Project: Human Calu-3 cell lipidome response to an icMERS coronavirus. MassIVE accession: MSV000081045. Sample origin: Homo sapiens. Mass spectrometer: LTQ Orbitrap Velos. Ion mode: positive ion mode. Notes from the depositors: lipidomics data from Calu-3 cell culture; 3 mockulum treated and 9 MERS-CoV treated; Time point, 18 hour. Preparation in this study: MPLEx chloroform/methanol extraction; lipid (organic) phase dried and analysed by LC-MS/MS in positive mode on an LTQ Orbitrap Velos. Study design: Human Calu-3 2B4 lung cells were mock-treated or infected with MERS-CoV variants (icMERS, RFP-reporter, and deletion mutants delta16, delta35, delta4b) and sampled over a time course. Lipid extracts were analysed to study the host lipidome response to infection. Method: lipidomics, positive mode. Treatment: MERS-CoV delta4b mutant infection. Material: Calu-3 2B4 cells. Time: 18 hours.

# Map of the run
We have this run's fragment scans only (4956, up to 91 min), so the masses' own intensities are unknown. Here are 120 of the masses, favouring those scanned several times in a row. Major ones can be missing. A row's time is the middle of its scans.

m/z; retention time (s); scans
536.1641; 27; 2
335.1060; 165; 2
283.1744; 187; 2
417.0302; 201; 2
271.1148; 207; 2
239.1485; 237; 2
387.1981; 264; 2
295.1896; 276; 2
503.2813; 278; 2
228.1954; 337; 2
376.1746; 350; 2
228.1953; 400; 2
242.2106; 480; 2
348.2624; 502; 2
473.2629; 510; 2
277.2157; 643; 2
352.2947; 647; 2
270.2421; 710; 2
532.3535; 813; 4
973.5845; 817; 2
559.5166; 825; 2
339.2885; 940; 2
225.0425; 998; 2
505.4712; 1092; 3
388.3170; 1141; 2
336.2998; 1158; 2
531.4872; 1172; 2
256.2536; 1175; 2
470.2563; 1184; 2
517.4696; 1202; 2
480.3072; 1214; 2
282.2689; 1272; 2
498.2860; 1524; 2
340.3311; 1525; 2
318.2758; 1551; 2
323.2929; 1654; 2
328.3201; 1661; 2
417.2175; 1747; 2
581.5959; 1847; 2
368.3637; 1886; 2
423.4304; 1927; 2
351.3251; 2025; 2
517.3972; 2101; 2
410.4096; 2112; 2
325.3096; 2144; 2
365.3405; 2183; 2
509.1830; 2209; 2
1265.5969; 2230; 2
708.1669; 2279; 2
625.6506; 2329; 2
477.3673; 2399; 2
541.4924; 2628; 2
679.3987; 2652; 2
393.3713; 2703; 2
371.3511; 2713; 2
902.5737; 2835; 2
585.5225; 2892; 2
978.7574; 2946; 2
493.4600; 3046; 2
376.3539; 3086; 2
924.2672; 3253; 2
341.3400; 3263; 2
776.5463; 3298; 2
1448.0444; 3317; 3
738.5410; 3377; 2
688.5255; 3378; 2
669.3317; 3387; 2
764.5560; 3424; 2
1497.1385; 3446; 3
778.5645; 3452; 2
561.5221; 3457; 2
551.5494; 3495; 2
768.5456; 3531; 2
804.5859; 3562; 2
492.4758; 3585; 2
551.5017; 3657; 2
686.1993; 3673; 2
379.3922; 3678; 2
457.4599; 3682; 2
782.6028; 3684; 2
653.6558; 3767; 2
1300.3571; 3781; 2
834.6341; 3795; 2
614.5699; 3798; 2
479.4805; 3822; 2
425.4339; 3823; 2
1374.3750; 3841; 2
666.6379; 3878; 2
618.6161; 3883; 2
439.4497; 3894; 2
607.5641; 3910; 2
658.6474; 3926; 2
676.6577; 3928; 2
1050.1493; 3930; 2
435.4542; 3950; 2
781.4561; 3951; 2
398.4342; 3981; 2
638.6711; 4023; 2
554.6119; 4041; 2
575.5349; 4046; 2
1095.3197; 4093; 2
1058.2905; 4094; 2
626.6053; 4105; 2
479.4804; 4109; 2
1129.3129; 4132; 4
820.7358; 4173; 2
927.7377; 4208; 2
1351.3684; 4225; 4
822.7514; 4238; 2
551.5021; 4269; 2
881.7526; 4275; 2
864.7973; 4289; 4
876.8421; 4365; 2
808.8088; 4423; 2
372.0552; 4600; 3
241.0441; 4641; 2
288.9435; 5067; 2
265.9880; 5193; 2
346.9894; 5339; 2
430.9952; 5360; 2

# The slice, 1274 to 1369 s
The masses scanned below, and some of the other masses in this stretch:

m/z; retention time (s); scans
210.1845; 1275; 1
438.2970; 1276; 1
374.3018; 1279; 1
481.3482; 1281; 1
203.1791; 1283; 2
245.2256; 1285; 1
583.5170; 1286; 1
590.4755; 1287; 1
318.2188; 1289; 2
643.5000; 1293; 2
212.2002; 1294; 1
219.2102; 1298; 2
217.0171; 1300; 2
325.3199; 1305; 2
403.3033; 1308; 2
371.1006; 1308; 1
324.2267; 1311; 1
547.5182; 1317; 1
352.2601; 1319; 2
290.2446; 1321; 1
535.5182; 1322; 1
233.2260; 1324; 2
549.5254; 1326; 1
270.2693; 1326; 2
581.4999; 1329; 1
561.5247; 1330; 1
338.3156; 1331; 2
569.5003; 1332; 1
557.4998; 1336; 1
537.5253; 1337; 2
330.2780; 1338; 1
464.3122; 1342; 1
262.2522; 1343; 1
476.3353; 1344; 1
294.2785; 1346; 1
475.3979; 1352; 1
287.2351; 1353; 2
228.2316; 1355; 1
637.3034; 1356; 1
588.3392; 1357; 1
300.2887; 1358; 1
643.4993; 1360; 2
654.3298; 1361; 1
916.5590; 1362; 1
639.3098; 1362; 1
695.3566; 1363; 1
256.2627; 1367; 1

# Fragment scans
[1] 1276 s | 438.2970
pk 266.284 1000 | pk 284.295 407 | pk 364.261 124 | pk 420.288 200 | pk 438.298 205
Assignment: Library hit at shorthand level: LPE O-16:1 | C21H44NO6P | [M+H]+. Belongs to ether lysophosphatidylethanolamine.

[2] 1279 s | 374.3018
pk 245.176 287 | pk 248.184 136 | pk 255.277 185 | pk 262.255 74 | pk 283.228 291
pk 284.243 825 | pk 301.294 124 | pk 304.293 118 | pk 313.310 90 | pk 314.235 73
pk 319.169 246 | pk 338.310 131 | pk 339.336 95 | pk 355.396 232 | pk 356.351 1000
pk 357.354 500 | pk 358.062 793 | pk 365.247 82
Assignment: Ion formula probably C22H41NNaO2+. Another ion of the same compound would help confirm this.

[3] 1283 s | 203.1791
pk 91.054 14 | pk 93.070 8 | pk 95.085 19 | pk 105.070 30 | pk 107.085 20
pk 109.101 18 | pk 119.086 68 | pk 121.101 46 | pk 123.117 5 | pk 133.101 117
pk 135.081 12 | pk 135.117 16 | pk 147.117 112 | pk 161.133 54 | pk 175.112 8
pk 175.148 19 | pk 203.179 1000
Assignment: Fragment formulas: 161.133 C12H17+, 147.117 C11H15+, 133.101 C10H13+, 119.086 C9H11+. Ion formula C15H23+; adduct and structure open. Estimated probability 1.00.

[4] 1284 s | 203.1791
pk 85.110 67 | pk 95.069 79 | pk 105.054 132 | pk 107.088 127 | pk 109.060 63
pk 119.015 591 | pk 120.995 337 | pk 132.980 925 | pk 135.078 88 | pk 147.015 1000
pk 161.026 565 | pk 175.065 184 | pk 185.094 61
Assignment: Ion formula C15H23+; adduct and structure open. This scan alone may not settle the call. Much of the strong signal is not assigned to this ion.

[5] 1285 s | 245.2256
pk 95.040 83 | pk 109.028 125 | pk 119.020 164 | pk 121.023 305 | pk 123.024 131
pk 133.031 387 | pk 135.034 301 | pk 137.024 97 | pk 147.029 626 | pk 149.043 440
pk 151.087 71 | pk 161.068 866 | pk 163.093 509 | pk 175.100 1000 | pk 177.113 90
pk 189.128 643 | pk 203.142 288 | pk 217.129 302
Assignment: Ion formula C18H29+; adduct and structure open. Possibly formed in the source. Much of the strong signal is not assigned to this ion.

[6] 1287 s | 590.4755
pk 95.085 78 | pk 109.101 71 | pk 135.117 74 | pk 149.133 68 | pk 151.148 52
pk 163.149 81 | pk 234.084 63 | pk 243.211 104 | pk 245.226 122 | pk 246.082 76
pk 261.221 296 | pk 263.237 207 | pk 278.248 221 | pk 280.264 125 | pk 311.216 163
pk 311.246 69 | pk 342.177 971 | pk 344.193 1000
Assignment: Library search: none. No formula scored well. Fragments with one fitting formula: 163.149 C12H19+, 149.133 C11H17+, 135.117 C10H15+, 109.101 C8H13+, 95.085 C7H11+.

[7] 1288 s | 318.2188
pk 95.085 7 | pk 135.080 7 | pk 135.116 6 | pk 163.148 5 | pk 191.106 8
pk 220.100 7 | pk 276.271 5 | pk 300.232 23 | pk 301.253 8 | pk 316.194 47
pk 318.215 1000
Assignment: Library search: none. No formula scored well. Fragments with one fitting formula: 163.148 C12H19+, 135.116 C10H15+, 95.085 C7H11+.

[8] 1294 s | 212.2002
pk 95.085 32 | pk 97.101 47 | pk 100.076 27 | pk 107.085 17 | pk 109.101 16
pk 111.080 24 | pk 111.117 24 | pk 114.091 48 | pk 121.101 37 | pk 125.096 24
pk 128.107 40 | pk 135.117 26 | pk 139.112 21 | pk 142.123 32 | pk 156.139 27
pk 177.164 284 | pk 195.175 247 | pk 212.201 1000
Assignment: Fragment formulas: 195.175 C13H23O+, 177.164 C13H21+, 114.091 C6H12NO+. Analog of delta-Tridecalactone (CCCCCCCCC1CCCC(=O)O1); mass difference -0.9840, +HN -O. (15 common, 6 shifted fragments) Likely C13H25NO, observed as [M+H]+. Likely change: O replaced by NH (such as acid to amide). The link is tentative.

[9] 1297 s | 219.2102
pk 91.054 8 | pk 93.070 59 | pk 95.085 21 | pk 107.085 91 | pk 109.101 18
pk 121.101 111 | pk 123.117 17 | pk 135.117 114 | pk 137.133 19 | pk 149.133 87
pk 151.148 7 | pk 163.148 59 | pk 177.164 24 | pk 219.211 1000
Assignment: Assigned product ions: 149.133 C11H17+, 135.117 C10H15+, 121.101 C9H13+, 107.085 C8H11+. Ion formula C16H27+; adduct and structure open. Estimated probability 1.00.

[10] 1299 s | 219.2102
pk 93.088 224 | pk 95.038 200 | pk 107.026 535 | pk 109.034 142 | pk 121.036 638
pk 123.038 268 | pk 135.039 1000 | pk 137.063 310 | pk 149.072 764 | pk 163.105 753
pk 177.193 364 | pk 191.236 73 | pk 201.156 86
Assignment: Ion formula C16H27+; adduct and structure open. This scan alone may not settle the call. Much of the strong signal is not assigned to this ion.

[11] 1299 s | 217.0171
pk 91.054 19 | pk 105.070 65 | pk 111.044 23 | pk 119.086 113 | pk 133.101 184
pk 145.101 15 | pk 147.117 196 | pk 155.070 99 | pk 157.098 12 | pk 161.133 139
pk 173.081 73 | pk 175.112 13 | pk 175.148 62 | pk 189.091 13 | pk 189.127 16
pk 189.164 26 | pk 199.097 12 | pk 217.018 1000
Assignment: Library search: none. No formula scored well. Fragments with one fitting formula: 91.054 C7H7+.

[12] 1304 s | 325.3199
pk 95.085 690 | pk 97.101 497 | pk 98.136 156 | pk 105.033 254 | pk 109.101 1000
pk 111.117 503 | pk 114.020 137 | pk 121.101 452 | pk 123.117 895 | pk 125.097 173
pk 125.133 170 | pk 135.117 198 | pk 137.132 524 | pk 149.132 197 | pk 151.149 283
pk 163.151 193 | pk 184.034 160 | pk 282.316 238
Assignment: Fragment formulas: 137.132 C10H17+, 123.117 C9H15+, 109.101 C8H13+, 95.085 C7H11+. Ion formula probably C20H41N2O+. Estimated probability 0.66.

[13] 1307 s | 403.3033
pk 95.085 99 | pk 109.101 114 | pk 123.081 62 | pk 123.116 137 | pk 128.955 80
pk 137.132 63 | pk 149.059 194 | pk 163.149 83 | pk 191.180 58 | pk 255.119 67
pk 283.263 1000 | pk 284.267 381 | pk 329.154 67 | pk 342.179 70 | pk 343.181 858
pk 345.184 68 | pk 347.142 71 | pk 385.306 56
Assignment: Ion formula probably C22H43O6+. This scan alone may not settle the call. Estimated probability 0.76.
Structure candidates for C22H42O6 [M+H]+, most likely first:
- Span 40, CCCCCCCCCCCCCCCC(=O)OCC(O)C1OCC(O)C1O (12%)
- 2-[2-(2-hexadecanoyloxyethoxy)ethoxy]acetic acid, CCCCCCCCCCCCCCCC(=O)OCCOCCOCC(=O)O (3%)
- other (85%)

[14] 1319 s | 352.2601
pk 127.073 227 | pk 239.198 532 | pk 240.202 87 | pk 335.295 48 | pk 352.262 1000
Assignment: Ion formula C22H35NNaO+; adduct and structure open. Another ion of the same compound would help confirm this.

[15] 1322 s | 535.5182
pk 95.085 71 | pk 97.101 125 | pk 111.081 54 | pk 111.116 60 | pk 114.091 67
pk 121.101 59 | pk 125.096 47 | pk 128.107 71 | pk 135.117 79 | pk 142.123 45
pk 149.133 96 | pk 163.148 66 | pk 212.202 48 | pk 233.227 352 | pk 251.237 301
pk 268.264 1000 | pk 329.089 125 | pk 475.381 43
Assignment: Fragments: 268.264 C17H34NO+, 251.237 C17H31O+, 233.227 C17H29+, 97.101 C7H13+. Ion formula C34H67N2O2+; adduct and structure open. Estimated probability 0.94. Class: Fatty Acyls.

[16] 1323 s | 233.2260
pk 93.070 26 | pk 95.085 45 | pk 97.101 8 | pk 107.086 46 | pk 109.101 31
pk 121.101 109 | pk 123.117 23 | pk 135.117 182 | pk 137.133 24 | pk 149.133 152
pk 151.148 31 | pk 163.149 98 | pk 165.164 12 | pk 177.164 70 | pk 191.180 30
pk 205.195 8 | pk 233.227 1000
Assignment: Peaks explained: 149.133 C11H17+, 135.117 C10H15+, 121.101 C9H13+. Ion formula C17H29+; adduct and structure open. Estimated probability 1.00.

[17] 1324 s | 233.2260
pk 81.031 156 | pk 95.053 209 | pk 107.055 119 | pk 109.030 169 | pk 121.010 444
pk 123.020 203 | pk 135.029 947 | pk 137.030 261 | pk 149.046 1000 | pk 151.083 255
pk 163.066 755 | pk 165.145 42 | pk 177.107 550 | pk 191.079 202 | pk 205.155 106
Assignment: Ion formula C17H29+; adduct and structure open. This scan alone may not settle the call. Much of the strong signal is not assigned to this ion.

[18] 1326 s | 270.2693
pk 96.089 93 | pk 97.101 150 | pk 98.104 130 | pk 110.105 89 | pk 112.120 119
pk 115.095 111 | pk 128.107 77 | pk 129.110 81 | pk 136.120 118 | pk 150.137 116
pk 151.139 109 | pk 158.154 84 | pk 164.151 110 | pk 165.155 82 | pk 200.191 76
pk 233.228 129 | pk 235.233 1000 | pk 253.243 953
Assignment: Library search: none. No formula scored well. Losses from the precursor: NH3 to 253.243, H2O + NH3 to 235.233.

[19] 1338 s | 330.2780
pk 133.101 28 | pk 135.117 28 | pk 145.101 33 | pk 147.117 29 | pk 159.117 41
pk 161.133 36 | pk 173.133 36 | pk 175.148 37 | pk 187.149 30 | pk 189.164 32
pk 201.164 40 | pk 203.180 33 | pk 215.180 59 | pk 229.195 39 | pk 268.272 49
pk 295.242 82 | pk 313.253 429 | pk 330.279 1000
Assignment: Fragment formulas: 313.253 C22H33O+, 295.242 C22H31+, 215.180 C16H23+, 159.117 C12H15+. Ion formula C22H36NO+; adduct and structure open. Estimated probability 0.99.

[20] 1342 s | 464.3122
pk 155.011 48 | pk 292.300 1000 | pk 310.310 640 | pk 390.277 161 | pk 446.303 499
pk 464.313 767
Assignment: Fragment formulas: 310.310 C20H40NO+, 292.300 C20H38N+. Lipid LPE O-18:2 (C23H46NO6P, [M+H]+); chains and positions are not fixed. Estimated probability 0.95.

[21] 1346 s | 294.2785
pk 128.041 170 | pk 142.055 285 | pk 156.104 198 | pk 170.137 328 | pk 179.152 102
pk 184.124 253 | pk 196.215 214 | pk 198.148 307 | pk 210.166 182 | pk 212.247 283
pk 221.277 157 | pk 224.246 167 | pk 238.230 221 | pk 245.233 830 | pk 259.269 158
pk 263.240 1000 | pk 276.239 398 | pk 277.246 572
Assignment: Ion formula C19H36NO+; adduct and structure open. This scan alone may not settle the call. Much of the strong signal is not assigned to this ion.

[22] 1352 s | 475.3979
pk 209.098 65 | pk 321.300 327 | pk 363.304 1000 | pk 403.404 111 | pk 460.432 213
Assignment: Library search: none. Tentative formulas, best first: C28H51N4O2+, score 0.09.

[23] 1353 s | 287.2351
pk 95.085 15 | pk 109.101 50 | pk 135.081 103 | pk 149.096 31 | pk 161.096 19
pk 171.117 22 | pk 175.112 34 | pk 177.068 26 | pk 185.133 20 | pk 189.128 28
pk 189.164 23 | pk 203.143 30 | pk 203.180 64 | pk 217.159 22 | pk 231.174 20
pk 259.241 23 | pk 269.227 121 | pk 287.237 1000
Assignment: Fragment formulas: 269.227 C20H29+, 203.180 C15H23+, 175.112 C12H15O+, 149.096 C10H13O+, 135.081 C9H11O+, 109.101 C8H13+. A weak lead: FA 20:4, C20H32O2, [M+H-H2O]+. Estimated probability 0.69.

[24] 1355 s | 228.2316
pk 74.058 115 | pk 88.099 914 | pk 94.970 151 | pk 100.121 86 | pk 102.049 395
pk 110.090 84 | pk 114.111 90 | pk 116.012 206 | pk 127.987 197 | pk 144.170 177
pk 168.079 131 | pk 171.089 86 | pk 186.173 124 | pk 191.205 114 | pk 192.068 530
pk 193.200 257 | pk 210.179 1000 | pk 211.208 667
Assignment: Ion formula probably C14H30NO+. Much of the strong signal is not assigned to this ion.

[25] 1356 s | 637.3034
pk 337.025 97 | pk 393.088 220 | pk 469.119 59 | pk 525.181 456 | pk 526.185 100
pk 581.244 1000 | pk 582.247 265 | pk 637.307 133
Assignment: Fragment formulas: 581.244 C29H43O8P2+, 525.181 C25H35O8P2+, 469.119 C21H27O8P2+, 393.088 C15H23O8P2+. Ion formula probably C33H51O8P2+. Estimated probability 0.58.
Structure candidates for C33H50O8P2 [M+H]+, most likely first:
- CC(C)(C)c1ccc(OP2(=O)OCC3(CO2)COP(=O)(Oc2ccc(C(C)(C)C)cc2C(C)(C)C)OC3)c(C(C)(C)C)c1 (29%)
- other (71%)

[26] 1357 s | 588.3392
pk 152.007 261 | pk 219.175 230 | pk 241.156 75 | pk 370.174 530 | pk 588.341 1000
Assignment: Assigned product ions: 370.174 C18H25N3NaO4+, 219.175 C15H23O+, 152.007 C3H3N3NaO3+. [M+Na]+ of C33H47N3O5, probably CC(C)(C)c1cc(Cn2c(=O)[nH]c(=O)n(Cc3cc(C(C)(C)C)c(O)c(C(C)(C)C)c3)c2=O)cc(C(C)(C)C)c1O. Estimated probability 0.75. Class: Benzene and substituted derivatives.
Structure candidates for C33H47N3O5 [M+Na]+, most likely first:
- CC(C)(C)c1cc(Cn2c(=O)[nH]c(=O)n(Cc3cc(C(C)(C)C)c(O)c(C(C)(C)C)c3)c2=O)cc(C(C)(C)C)c1O (75%)
- other (25%)

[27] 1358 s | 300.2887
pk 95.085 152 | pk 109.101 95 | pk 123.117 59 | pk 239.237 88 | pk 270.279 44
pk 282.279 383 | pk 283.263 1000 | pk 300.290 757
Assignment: Assigned ions: 283.263 C18H35O2+, 282.279 C18H36NO+, 95.085 C7H11+. Likely Palmitoylethanolamide, CCCCCCCCCCCCCCCC(=O)NCCO or a close isomer (C18H37NO2, [M+H]+). Estimated probability 0.74. Class: Organonitrogen compounds.

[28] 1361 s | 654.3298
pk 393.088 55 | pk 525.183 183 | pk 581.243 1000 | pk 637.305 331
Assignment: Peaks explained: 637.305 C33H51O8P2+, 581.243 C29H43O8P2+. Ion formula probably C33H54NO8P2+. Estimated probability 0.58.
Structure candidates for C33H50O8P2 [M+NH4]+, most likely first:
- CC(C)(C)c1ccc(OP2(=O)OCC3(CO2)COP(=O)(Oc2ccc(C(C)(C)C)cc2C(C)(C)C)OC3)c(C(C)(C)C)c1 (33%)
- other (67%)

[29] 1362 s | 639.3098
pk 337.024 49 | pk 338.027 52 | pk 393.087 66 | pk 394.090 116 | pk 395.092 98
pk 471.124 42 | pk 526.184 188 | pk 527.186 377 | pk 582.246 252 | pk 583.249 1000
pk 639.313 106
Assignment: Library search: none. Tentative formulas, best first: C31H47N2O12+, score 0.14. Losses from the precursor: C4H8 to 583.249.

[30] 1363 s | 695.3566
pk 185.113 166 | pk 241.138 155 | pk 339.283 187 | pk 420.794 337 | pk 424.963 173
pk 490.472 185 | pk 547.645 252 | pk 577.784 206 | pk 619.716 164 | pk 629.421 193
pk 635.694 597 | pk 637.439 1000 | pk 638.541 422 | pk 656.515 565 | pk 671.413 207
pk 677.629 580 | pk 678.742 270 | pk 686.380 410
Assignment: Ion formula probably C35H57N2O8P2+. Another ion of the same compound would help confirm this. Much of the strong signal is not assigned to this ion.

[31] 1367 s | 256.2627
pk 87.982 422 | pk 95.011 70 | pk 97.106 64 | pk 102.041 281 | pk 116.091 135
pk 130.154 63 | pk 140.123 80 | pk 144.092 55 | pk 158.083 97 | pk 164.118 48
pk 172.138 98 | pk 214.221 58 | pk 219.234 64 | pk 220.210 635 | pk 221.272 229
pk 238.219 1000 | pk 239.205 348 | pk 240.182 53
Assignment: Ion formula probably C16H34NO+. This scan alone may not settle the call. Much of the strong signal is not assigned to this ion.

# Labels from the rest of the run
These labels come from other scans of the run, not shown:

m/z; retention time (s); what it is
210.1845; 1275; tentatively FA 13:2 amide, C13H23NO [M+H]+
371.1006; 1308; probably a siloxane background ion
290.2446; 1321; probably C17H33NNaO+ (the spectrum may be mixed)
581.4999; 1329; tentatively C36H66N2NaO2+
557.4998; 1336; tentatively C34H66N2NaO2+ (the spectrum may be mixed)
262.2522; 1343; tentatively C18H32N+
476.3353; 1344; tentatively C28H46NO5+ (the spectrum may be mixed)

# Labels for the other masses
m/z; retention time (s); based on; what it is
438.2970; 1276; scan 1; putatively LPE O-16:1, C21H44NO6P [M+H]+
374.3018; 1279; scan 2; tentatively C22H41NNaO2+
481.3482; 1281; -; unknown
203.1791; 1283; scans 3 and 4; C15H23+
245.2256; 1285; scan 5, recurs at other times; probably C18H29+ (the spectrum may be mixed) (perhaps background, or a peak's tail)
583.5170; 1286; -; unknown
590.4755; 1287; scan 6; unknown
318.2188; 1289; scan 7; unknown
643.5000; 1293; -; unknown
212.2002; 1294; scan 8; probably C13H25NO [M+H]+
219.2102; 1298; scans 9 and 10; C16H27+
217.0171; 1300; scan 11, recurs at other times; unknown (perhaps background, or a peak's tail)
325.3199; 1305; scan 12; tentatively C20H41N2O+
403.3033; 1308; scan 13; tentatively C22H43O6+
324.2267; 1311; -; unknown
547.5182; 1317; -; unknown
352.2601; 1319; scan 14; probably C22H35NNaO+
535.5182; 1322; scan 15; C34H67N2O2+
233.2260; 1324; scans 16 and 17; C17H29+
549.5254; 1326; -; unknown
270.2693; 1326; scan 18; unknown
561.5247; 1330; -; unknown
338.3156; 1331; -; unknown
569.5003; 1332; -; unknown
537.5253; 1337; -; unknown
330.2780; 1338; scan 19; C22H36NO+
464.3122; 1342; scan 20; LPE O-18:2, C23H46NO6P [M+H]+
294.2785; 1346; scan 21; probably C19H36NO+ (the spectrum may be mixed)
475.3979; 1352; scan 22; unknown
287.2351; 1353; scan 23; tentatively FA 20:4, C20H32O2 [M+H-H2O]+
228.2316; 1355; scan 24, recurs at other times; tentatively C14H30NO+ (the spectrum may be mixed) (perhaps background, or a peak's tail)
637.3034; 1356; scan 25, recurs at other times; tentatively C33H51O8P2+ (perhaps background, or a peak's tail)
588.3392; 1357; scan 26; likely CC(C)(C)c1cc(Cn2c(=O)[nH]c(=O)n(Cc3cc(C(C)(C)C)c(O)c(C(C)(C)C)c3)c2=O)cc(C(C)(C)C)c1O, C33H47N3O5 [M+Na]+, usually a lab contaminant
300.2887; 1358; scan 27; likely Palmitoylethanolamide or an isomer, C18H37NO2 [M+H]+
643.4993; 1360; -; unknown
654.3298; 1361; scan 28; tentatively C33H54NO8P2+
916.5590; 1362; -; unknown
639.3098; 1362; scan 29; unknown
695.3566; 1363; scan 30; tentatively C35H57N2O8P2+ (the spectrum may be mixed)
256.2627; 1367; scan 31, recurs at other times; tentatively C16H34NO+ (the spectrum may be mixed) (perhaps background, or a peak's tail)